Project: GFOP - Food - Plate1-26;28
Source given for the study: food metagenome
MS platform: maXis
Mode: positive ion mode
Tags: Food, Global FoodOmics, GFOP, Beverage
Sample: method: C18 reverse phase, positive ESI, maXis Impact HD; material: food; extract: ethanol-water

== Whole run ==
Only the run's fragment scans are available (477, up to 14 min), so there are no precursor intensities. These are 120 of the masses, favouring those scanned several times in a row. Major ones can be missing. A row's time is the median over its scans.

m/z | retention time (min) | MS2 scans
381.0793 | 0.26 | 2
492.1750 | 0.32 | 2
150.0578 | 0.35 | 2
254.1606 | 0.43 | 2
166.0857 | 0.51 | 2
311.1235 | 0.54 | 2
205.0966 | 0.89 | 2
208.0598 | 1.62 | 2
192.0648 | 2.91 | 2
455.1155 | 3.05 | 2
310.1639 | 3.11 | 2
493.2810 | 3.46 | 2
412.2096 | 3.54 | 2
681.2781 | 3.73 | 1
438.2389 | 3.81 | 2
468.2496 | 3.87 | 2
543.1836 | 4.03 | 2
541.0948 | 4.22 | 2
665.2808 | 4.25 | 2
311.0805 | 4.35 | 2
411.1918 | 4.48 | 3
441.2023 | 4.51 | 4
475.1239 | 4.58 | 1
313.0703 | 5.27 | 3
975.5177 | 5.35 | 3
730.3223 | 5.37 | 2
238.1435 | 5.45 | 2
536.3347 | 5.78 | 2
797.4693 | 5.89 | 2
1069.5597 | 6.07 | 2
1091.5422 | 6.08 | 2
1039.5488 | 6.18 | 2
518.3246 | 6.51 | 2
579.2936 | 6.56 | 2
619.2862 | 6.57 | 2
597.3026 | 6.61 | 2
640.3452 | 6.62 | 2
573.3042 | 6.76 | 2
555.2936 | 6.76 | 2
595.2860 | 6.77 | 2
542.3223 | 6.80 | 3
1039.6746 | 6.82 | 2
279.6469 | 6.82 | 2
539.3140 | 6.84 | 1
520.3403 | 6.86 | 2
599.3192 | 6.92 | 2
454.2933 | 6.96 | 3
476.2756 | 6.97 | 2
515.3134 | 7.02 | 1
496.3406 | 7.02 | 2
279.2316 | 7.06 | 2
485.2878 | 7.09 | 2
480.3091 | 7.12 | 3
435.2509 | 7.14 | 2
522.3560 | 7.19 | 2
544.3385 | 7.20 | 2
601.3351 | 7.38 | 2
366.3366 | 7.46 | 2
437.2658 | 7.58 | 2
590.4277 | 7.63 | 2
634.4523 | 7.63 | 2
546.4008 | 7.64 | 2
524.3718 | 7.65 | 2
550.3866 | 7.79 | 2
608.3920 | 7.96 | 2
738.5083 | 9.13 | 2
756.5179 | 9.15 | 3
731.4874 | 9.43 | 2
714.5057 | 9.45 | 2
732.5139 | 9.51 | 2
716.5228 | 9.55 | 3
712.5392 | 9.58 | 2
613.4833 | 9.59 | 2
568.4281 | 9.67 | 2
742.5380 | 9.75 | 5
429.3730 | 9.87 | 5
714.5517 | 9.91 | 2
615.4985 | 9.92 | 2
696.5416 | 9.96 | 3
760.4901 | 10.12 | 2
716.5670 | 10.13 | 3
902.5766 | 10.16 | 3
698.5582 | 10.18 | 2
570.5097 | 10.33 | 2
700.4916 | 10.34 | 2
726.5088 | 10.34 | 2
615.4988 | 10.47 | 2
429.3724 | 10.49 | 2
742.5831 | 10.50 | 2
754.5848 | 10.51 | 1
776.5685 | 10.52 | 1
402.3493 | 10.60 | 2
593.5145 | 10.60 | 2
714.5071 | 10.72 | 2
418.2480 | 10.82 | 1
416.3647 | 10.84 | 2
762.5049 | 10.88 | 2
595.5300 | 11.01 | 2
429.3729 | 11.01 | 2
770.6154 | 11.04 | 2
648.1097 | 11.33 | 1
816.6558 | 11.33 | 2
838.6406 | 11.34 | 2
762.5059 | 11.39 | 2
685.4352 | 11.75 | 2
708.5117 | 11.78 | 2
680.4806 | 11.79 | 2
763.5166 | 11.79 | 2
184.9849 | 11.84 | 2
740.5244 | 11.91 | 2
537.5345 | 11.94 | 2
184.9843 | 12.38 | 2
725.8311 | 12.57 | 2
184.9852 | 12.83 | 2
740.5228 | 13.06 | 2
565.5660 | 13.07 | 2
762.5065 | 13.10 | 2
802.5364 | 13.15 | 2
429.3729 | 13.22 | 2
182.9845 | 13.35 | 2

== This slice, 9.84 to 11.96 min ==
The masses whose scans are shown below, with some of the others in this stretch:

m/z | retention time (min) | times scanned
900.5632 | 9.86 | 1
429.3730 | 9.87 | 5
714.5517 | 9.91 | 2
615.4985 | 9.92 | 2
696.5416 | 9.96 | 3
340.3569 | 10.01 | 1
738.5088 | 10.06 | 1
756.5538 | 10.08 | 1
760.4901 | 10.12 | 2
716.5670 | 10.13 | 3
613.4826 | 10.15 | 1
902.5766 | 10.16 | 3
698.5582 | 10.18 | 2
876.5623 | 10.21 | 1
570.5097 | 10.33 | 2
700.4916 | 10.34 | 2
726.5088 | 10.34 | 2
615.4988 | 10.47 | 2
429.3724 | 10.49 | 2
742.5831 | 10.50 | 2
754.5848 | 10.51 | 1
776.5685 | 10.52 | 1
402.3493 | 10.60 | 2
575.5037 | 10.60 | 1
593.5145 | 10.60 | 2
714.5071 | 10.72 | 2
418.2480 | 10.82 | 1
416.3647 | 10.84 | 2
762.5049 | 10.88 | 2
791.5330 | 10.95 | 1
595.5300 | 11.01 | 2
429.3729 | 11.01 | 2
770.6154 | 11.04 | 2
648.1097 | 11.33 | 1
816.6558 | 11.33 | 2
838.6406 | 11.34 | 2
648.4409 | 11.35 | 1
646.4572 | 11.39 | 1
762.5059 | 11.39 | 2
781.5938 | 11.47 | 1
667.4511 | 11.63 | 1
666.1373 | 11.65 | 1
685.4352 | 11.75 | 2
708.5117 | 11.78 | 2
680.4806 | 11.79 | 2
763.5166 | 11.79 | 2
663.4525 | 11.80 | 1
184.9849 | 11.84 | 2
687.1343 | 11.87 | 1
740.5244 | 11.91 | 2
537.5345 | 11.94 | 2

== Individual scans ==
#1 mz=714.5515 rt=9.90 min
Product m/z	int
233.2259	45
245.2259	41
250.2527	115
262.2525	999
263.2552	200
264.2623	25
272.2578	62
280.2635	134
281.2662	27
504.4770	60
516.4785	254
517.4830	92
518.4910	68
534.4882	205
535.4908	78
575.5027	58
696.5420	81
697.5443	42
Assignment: A weak lead: HexCer 34:2;O3, C40H75NO9, [M+H]+. (p = 0.53).
Peaks: 696.5420 C40H74NO8+ loss of H2O; 575.5027 C37H67O4+; 534.4882 C34H64NO3+; 518.4910 C34H64NO2+; 516.4785 C34H62NO2+; 504.4770 C33H62NO2+; 280.2635 C18H34NO+; 272.2578 C16H34NO2+; 262.2525 C18H32N+; 250.2527 C17H32N+; 245.2259 C18H29+; 233.2259 C17H29+

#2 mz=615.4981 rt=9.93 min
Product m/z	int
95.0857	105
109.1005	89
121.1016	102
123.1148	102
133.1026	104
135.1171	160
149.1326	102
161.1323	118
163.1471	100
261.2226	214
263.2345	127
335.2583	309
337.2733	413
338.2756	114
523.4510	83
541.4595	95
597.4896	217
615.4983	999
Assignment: Best ion formula, uncertain: C39H67O5+.
Peaks: 615.4983 C39H67O5+ (precursor); 597.4896 C39H65O4+ loss of H2O; 541.4595 C36H61O3+ loss of C3H6O2; 523.4510 C36H59O2+ loss of C3H8O3; 337.2733 C21H37O3+; 335.2583 C21H35O3+; 263.2345 C18H31O+; 163.1471 C12H19+; 161.1323 C12H17+; 149.1326 C11H17+; 135.1171 C10H15+; 121.1016 C9H13+; 109.1005 C8H13+; 95.0857 C7H11+

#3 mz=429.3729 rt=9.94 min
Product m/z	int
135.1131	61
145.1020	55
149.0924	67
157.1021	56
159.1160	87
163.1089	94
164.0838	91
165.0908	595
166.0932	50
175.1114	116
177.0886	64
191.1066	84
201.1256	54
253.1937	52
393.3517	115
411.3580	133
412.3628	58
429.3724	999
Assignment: Ion C29H49O2+, likely [M+H]+ of C29H48O2; structure open. (p = 0.82).
Candidates for C29H48O2 [M+H]+, with the chance of each: CCC(CCC(C)C1CCC2C3C(=O)C=C4CC(O)CCC4(C)C3CCC12C)C(C)C 36%; Cc1c(C)c2c(c(C)c1O)CCC(C)(CCCC(C)C=CCC(C)CCCC(C)C)O2 15%; Stigmastane-3,6-dione, CCC(CCC(C)C1CCC2C3CC(=O)C4CC(=O)CCC4(C)C3CCC12C)C(C)C 11%; something else 38%
Peaks: 429.3724 C29H49O2+ (precursor); 411.3580 C29H47O+ loss of H2O; 393.3517 C29H45+ loss of 2 H2O; 201.1256 C14H17O+; 191.1066 C12H15O2+; 175.1114 C12H15O+; 165.0908 C10H13O2+; 164.0838 C10H12O2+•; 159.1160 C12H15+

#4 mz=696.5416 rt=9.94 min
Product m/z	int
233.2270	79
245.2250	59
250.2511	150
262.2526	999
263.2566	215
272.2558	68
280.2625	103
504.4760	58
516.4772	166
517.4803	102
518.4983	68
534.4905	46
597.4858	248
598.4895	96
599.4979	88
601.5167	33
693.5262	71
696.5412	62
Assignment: Comes out with scan 1, and together they fit one molecule, C40H75NO9, as [M+H]+ there and [M+H-H2O]+ here. Without that clue: A weak lead: HexCer 34:3;O2, C40H73NO8, [M+H]+. (p = 0.65).
Peaks: 696.5412 C40H74NO8+ (precursor); 599.4979 C39H67O4+; 597.4858 C39H65O4+; 517.4803 C31H65O5+; 516.4772 C34H62NO2+; 504.4760 C33H62NO2+; 280.2625 C18H34NO+; 272.2558 C16H34NO2+; 262.2526 C18H32N+; 250.2511 C17H32N+; 245.2250 C18H29+; 233.2270 C17H29+

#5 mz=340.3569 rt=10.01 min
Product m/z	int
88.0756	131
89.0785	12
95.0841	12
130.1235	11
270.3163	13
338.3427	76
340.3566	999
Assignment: Ion C22H46NO+, likely [M+H]+ of C22H45NO; structure open. (p = 0.97).
Candidates for C22H45NO [M+H]+, with the chance of each: N-octadecylbutanamide, CCCCCCCCCCCCCCCCCCNC(=O)CCC 11%; 4-octadecylmorpholine, CCCCCCCCCCCCCCCCCCN1CCOCC1 6%; 2-methyl-N-octadecylpropanamide, CCCCCCCCCCCCCCCCCCNC(=O)C(C)C 3%; something else 80%
Peaks: 340.3566 C22H46NO+ (precursor); 270.3163 C18H40N+ loss of C4H6O; 95.0841 C7H11+; 88.0756 C4H10NO+

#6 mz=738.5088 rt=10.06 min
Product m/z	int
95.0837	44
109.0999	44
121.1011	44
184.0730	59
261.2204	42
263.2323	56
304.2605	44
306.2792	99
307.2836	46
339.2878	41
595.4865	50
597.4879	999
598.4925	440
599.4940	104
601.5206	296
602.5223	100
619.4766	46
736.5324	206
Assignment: Composition C41H73NO8P+; not identified further. (p = 1.00). Likely class: Glycerophospholipids.
Peaks: 601.5206 C39H69O4+; 597.4879 C39H65O4+; 339.2878 C21H39O3+; 306.2792 C20H36NO+; 261.2204 C18H29O+; 184.0730 C5H15NO4P+; 121.1011 C9H13+; 109.0999 C8H13+

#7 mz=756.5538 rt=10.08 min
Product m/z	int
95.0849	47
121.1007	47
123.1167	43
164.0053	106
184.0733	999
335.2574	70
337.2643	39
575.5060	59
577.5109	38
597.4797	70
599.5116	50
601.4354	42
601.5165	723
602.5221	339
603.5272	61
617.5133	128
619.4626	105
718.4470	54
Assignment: Lipid: PC 34:3 (C42H78NO8P, [M+H]+). Only the total of carbons and double bonds is known.
Peaks: 617.5133 C39H69O5+; 601.5165 C39H69O4+; 599.5116 C36H72O4P+; 335.2574 C21H35O3+; 184.0733 C5H15NO4P+; 123.1167 C9H15+; 121.1007 C9H13+; 95.0849 C7H11+

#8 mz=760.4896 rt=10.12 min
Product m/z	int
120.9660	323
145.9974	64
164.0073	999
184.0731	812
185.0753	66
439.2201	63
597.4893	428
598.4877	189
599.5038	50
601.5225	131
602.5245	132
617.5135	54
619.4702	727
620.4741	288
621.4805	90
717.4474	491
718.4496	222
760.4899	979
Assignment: Composition C41H72NNaO8P+; not identified further. (p = 0.98). Likely class: Glycerophospholipids.
Peaks: 760.4899 C41H72NNaO8P+ (precursor); 717.4474 C39H67NaO8P+ loss of C2H5N; 602.5245 C40H69NNaO+; 599.5038 C39H67O4+; 597.4893 C39H65O4+; 164.0073 C2H8NNaO4P+; 145.9974 C2H6NNaO3P+

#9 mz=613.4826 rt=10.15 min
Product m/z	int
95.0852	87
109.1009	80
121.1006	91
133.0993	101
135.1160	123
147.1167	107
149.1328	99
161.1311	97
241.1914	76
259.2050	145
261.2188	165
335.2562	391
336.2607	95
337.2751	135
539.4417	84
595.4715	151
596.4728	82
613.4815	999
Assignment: Ion C39H65O5+, likely [M+H]+ of C39H64O5; structure open. (p = 0.95). Likely class: Glycerolipids.
Peaks: 613.4815 C39H65O5+ (precursor); 595.4715 C39H63O4+ loss of H2O; 539.4417 C36H59O3+ loss of C3H6O2; 337.2751 C21H37O3+; 335.2562 C21H35O3+; 261.2188 C18H29O+; 259.2050 C18H27O+; 161.1311 C12H17+; 149.1328 C11H17+; 147.1167 C11H15+; 135.1160 C10H15+; 121.1006 C9H13+; 109.1009 C8H13+; 95.0852 C7H11+

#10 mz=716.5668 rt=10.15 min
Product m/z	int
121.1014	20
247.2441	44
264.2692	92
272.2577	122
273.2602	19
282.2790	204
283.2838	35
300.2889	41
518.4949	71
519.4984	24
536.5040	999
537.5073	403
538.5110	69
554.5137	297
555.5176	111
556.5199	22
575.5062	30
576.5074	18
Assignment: Ion C40H78NO9+, likely [M+H]+ of C40H77NO9; structure open. (p = 0.99). Likely class: Sphingolipids.
Peaks: 554.5137 C34H68NO4+; 536.5040 C34H66NO3+; 518.4949 C34H64NO2+; 300.2889 C18H38NO2+; 282.2790 C18H36NO+; 272.2577 C16H34NO2+; 264.2692 C18H34N+

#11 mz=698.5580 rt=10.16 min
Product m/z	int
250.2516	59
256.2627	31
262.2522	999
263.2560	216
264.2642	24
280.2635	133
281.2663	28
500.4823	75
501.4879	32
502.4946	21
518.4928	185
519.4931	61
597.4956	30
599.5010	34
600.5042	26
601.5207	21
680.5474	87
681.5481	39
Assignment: Ion C40H76NO8+, likely [M+H]+ of C40H75NO8; structure open. (p = 0.99). Likely class: Sphingolipids.
Peaks: 680.5474 C40H74NO7+ loss of H2O; 519.4931 C38H63+; 518.4928 C34H64NO2+; 500.4823 C34H62NO+; 280.2635 C18H34NO+; 262.2522 C18H32N+; 250.2516 C17H32N+

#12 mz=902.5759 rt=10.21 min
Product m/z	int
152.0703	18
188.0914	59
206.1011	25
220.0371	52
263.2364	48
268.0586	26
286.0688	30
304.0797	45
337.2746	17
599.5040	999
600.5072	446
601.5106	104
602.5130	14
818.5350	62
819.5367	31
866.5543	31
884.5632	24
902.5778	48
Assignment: Ion C47H85NO13P+, likely [M+H]+ of C47H84NO13P; structure open. (p = 0.98). Likely class: Glycerophospholipids.
Candidates for C47H84NO13P [M+H]+, with the chance of each: CCCCCC=CCC=CCCCCCCCC(=O)OCC(COP(=O)(O)OCCNCC1(O)OCC(O)C(O)C1O)OC(=O)CCCCCCCC=CCC=CCCCCC (in silico) 22%; something else 78%
Peaks: 902.5778 C47H85NO13P+ (precursor); 599.5040 C39H67O4+; 263.2364 C18H31O+; 188.0914 C8H14NO4+

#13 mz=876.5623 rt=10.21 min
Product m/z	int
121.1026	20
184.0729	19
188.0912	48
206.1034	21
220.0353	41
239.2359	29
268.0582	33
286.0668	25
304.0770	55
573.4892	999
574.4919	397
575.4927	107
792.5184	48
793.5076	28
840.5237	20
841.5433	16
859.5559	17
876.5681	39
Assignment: Best ion formula, uncertain: C45H83NO13P+. This ion alone may not settle the call. (p = 0.79).
Peaks: 573.4892 C37H65O4+; 304.0770 C8H19NO9P+; 220.0353 C7H11NO5P+; 188.0912 C8H14NO4+

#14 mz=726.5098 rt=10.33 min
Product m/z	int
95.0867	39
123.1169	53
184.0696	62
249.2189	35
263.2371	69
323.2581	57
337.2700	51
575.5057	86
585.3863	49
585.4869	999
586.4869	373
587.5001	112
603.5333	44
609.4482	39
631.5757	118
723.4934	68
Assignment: Composition C40H73NO8P+; not identified further. A better scan would help confirm this. (p = 0.96).
Peaks: 603.5333 C39H71O4+; 587.5001 C38H67O4+; 585.4869 C38H65O4+; 585.3863 C32H58O7P+; 575.5057 C37H67O4+; 323.2581 C20H35O3+; 263.2371 C18H31O+; 123.1169 C9H15+

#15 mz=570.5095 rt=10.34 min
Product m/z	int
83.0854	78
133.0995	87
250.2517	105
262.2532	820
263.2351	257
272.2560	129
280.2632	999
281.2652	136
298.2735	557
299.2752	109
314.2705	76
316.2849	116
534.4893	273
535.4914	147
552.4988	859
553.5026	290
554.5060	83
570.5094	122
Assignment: Ion C34H68NO5+, likely [M+H]+ of C34H67NO5; structure open. (p = 0.98).
Peaks: 570.5094 C34H68NO5+ (precursor); 552.4988 C34H66NO4+ loss of H2O; 534.4893 C34H64NO3+ loss of 2 H2O; 316.2849 C18H38NO3+; 298.2735 C18H36NO2+; 280.2632 C18H34NO+; 272.2560 C16H34NO2+; 263.2351 C18H31O+; 262.2532 C18H32N+; 250.2517 C17H32N+; 83.0854 C6H11+

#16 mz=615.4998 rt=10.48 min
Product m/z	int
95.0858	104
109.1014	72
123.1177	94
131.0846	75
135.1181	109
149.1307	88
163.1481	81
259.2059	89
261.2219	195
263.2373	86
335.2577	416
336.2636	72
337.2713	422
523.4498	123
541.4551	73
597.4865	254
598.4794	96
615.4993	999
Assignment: Best ion formula, uncertain: C39H67O5+.
Peaks: 615.4993 C39H67O5+ (precursor); 597.4865 C39H65O4+ loss of H2O; 523.4498 C36H59O2+ loss of C3H8O3; 337.2713 C21H37O3+; 335.2577 C21H35O3+; 263.2373 C18H31O+; 261.2219 C18H29O+; 259.2059 C18H27O+; 163.1481 C12H19+; 131.0846 C10H11+; 109.1014 C8H13+; 95.0858 C7H11+

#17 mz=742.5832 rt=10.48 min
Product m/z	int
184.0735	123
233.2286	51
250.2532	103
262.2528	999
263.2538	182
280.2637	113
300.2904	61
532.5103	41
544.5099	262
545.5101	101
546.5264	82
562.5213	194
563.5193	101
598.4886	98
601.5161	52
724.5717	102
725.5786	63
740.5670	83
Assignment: Ion C42H80NO9+, likely [M+H]+ of C42H79NO9; structure open. (p = 0.98). Likely class: Sphingolipids.
Peaks: 724.5717 C42H78NO8+ loss of H2O; 601.5161 C39H69O4+; 563.5193 C40H67O+; 562.5213 C36H68NO3+; 546.5264 C36H68NO2+; 544.5099 C36H66NO2+; 532.5103 C35H66NO2+; 300.2904 C18H38NO2+; 280.2637 C18H34NO+; 262.2528 C18H32N+; 250.2532 C17H32N+

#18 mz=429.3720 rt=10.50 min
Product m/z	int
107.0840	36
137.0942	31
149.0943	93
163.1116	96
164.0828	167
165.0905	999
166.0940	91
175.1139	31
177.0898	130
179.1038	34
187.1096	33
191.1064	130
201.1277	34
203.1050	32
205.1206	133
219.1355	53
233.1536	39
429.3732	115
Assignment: Ion C29H49O2+, likely [M+H]+ of C29H48O2; structure open. (p = 0.74). Likely class: Prenol lipids.
Peaks: 429.3732 C29H49O2+ (precursor); 205.1206 C13H17O2+; 191.1064 C12H15O2+; 177.0898 C11H13O2+; 165.0905 C10H13O2+; 164.0828 C10H12O2+•; 163.1116 C11H15O+

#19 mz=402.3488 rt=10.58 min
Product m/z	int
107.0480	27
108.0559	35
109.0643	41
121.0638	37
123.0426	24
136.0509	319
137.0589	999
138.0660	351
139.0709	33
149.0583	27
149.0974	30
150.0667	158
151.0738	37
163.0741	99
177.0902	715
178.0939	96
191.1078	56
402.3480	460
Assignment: Candidate ion formulas, none certain: C25H44N3O+ 0.19.

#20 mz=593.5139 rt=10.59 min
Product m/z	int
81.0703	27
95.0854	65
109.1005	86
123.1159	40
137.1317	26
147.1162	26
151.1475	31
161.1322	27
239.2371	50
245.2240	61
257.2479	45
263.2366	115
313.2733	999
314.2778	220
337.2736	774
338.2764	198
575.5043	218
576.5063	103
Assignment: Best ion formula, uncertain: C37H69O5+.
Peaks: 575.5043 C37H67O4+ loss of H2O; 337.2736 C21H37O3+; 313.2733 C19H37O3+; 263.2366 C18H31O+; 257.2479 C16H33O2+; 245.2240 C18H29+; 239.2371 C16H31O+; 109.1005 C8H13+; 95.0854 C7H11+

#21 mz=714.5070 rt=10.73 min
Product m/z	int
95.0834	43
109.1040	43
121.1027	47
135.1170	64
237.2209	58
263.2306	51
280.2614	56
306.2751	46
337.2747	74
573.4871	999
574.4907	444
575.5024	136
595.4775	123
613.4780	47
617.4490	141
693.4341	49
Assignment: Lipid: PE 34:3 (C39H72NO8P, [M+H]+).
Peaks: 617.4490 C34H66O7P+ loss of C5H7NO; 575.5024 C37H67O4+; 573.4871 C37H65O4+; 280.2614 C18H34NO+; 237.2209 C16H29O+; 135.1170 C10H15+

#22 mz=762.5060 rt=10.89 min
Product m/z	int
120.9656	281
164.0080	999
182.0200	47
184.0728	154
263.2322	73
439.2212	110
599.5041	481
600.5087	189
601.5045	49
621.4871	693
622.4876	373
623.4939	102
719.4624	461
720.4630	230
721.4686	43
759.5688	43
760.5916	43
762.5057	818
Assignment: Composition C41H74NNaO8P+; not identified further. (p = 0.95). Likely class: Glycerophospholipids.
Peaks: 762.5057 C41H74NNaO8P+ (precursor); 719.4624 C39H69NaO8P+ loss of C2H5N; 622.4876 C35H70NNaO4P+; 599.5041 C39H67O4+; 263.2322 C16H32NaO+; 164.0080 C2H8NNaO4P+

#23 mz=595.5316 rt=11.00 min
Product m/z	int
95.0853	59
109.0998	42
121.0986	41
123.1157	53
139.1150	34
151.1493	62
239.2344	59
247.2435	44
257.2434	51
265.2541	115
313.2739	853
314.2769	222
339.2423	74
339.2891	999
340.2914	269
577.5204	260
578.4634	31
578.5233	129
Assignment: Best ion formula, uncertain: C37H71O5+.
Peaks: 577.5204 C37H69O4+ loss of H2O; 339.2891 C21H39O3+; 313.2739 C19H37O3+; 123.1157 C9H15+; 109.0998 C8H13+; 95.0853 C7H11+

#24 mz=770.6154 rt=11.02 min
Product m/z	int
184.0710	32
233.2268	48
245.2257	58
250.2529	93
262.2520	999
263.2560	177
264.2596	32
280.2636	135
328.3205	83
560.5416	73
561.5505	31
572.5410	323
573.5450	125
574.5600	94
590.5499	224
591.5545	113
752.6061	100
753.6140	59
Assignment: [M+H]+ of HexCer 38:2;O3, C44H83NO9. (p = 0.99).
Peaks: 752.6061 C44H82NO8+ loss of H2O; 590.5499 C38H72NO3+; 572.5410 C38H70NO2+; 560.5416 C37H70NO2+; 328.3205 C20H42NO2+; 280.2636 C18H34NO+; 262.2520 C18H32N+; 250.2529 C17H32N+; 245.2257 C18H29+; 233.2268 C17H29+

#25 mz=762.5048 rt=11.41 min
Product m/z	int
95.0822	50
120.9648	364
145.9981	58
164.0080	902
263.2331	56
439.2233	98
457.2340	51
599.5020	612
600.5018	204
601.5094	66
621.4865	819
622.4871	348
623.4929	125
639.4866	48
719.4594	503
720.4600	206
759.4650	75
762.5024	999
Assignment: Ion C41H74NNaO8P+, likely [M+Na]+ of C41H74NO8P; structure open. (p = 0.95). Likely class: Glycerophospholipids.
Peaks: 762.5024 C41H74NNaO8P+ (precursor); 719.4594 C39H69NaO8P+ loss of C2H5N; 639.4866 C39H69NaO3P+; 263.2331 C16H32NaO+; 164.0080 C2H8NNaO4P+; 145.9981 C2H6NNaO3P+

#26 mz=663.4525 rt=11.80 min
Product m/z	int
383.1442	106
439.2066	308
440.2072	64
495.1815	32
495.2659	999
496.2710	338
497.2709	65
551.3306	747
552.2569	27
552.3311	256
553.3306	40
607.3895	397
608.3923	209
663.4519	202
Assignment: Neutral formula C42H63O4P ([M+H]+); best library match Tris(2,4-di-tert-butylphenyl)phosphate, SMILES CC(C)(C)c1ccc(OP(=O)(Oc2ccc(C(C)(C)C)cc2C(C)(C)C)Oc2ccc(C(C)(C)C)cc2C(C)(C)C)c(C(C)(C)C)c1. Compound class: Organic acids and derivatives > Organic phosphoric acids and derivatives.
Peaks: 663.4519 C42H64O4P+ (precursor); 607.3895 C38H56O4P+ loss of C4H8; 551.3306 C34H48O4P+; 495.2659 C30H40O4P+

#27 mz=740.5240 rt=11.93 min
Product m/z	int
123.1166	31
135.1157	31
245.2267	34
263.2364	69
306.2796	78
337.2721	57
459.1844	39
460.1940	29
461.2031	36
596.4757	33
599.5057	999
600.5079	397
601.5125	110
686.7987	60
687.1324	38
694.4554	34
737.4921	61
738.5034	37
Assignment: Level 3: PE 36:4 | C41H74NO8P | [M+H]+. Only the total of carbons and double bonds is known.
Peaks: 599.5057 C39H67O4+; 337.2721 C21H37O3+; 306.2796 C20H36NO+; 263.2364 C18H31O+

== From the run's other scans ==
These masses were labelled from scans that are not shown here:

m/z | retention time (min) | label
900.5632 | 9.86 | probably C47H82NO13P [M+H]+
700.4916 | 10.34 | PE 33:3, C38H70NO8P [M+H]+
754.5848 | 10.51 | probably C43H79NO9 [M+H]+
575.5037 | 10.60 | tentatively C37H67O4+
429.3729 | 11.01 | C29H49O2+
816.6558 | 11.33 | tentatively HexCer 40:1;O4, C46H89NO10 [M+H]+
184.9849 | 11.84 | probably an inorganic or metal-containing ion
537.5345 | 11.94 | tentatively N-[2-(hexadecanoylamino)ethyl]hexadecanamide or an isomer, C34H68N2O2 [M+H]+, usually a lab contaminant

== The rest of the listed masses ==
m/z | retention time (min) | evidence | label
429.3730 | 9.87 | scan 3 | probably C29H48O2 [M+H]+
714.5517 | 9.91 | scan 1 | tentatively HexCer 34:2;O3, C40H75NO9 [M+H]+
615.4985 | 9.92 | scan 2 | tentatively C39H67O5+
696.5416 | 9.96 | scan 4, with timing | tentatively HexCer 34:3;O2, C40H73NO8 [M+H]+, though it may just be [M+H-H2O]+ of the molecule that gives 714.5517 (tentatively HexCer 34:2;O3)
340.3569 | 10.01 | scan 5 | probably C22H45NO [M+H]+
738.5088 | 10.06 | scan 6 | C41H73NO8P+
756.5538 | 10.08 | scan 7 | PC 34:3, C42H78NO8P [M+H]+
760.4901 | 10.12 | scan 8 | C41H72NNaO8P+
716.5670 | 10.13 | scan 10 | probably C40H77NO9 [M+H]+
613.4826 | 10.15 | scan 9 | probably C39H64O5 [M+H]+
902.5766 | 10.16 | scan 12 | probably C47H84NO13P [M+H]+
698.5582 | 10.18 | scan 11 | probably C40H75NO8 [M+H]+
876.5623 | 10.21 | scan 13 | tentatively C45H83NO13P+
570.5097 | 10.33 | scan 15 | probably C34H67NO5 [M+H]+
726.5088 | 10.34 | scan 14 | probably C40H73NO8P+
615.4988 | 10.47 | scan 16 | tentatively C39H67O5+
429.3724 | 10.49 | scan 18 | probably C29H48O2 [M+H]+
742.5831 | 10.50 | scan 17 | probably C42H79NO9 [M+H]+
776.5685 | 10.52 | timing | probably [M+Na]+ of the molecule that gives 754.5848 (C43H79NO9)
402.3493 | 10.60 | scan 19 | unassigned
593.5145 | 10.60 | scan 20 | tentatively C37H69O5+
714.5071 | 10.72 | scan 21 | PE 34:3, C39H72NO8P [M+H]+
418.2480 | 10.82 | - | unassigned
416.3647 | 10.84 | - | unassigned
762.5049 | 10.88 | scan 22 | C41H74NNaO8P+
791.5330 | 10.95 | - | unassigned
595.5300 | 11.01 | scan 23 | tentatively C37H71O5+
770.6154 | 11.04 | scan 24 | HexCer 38:2;O3, C44H83NO9 [M+H]+
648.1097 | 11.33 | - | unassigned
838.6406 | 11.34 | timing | probably [M+Na]+ of the molecule that gives 816.6558 (tentatively HexCer 40:1;O4)
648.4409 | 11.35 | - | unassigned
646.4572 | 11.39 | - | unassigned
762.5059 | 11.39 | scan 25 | probably C41H74NO8P [M+Na]+
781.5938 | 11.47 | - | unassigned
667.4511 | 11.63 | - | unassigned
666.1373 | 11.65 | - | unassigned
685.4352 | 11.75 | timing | probably [M+Na]+ of the molecule that gives 663.4525 (putatively Tris(2,4-di-tert-butylphenyl)phosphate), usually a lab contaminant
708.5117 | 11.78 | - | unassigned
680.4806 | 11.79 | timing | probably [M+NH4]+ of the molecule that gives 663.4525 (putatively Tris(2,4-di-tert-butylphenyl)phosphate), usually a lab contaminant
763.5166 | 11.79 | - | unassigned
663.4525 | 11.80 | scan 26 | putatively Tris(2,4-di-tert-butylphenyl)phosphate, C42H63O4P [M+H]+, usually a lab contaminant
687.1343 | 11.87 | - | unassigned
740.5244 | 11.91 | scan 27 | PE 36:4, C41H74NO8P [M+H]+

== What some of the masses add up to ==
- At 10.51 min, 2 masses probably come from one molecule, C43H79NO9: 754.5848 [M+H]+ and 776.5685 [M+Na]+.
- At 11.33 min, 2 masses probably come from one molecule, tentatively HexCer 40:1;O4 (C46H89NO10): 816.6558 [M+H]+ and 838.6406 [M+Na]+.
- At 11.80 min, 3 masses probably come from one molecule, putatively Tris(2,4-di-tert-butylphenyl)phosphate (C42H63O4P), usually a lab contaminant: 663.4525 [M+H]+, 685.4352 [M+Na]+ and 680.4806 [M+NH4]+.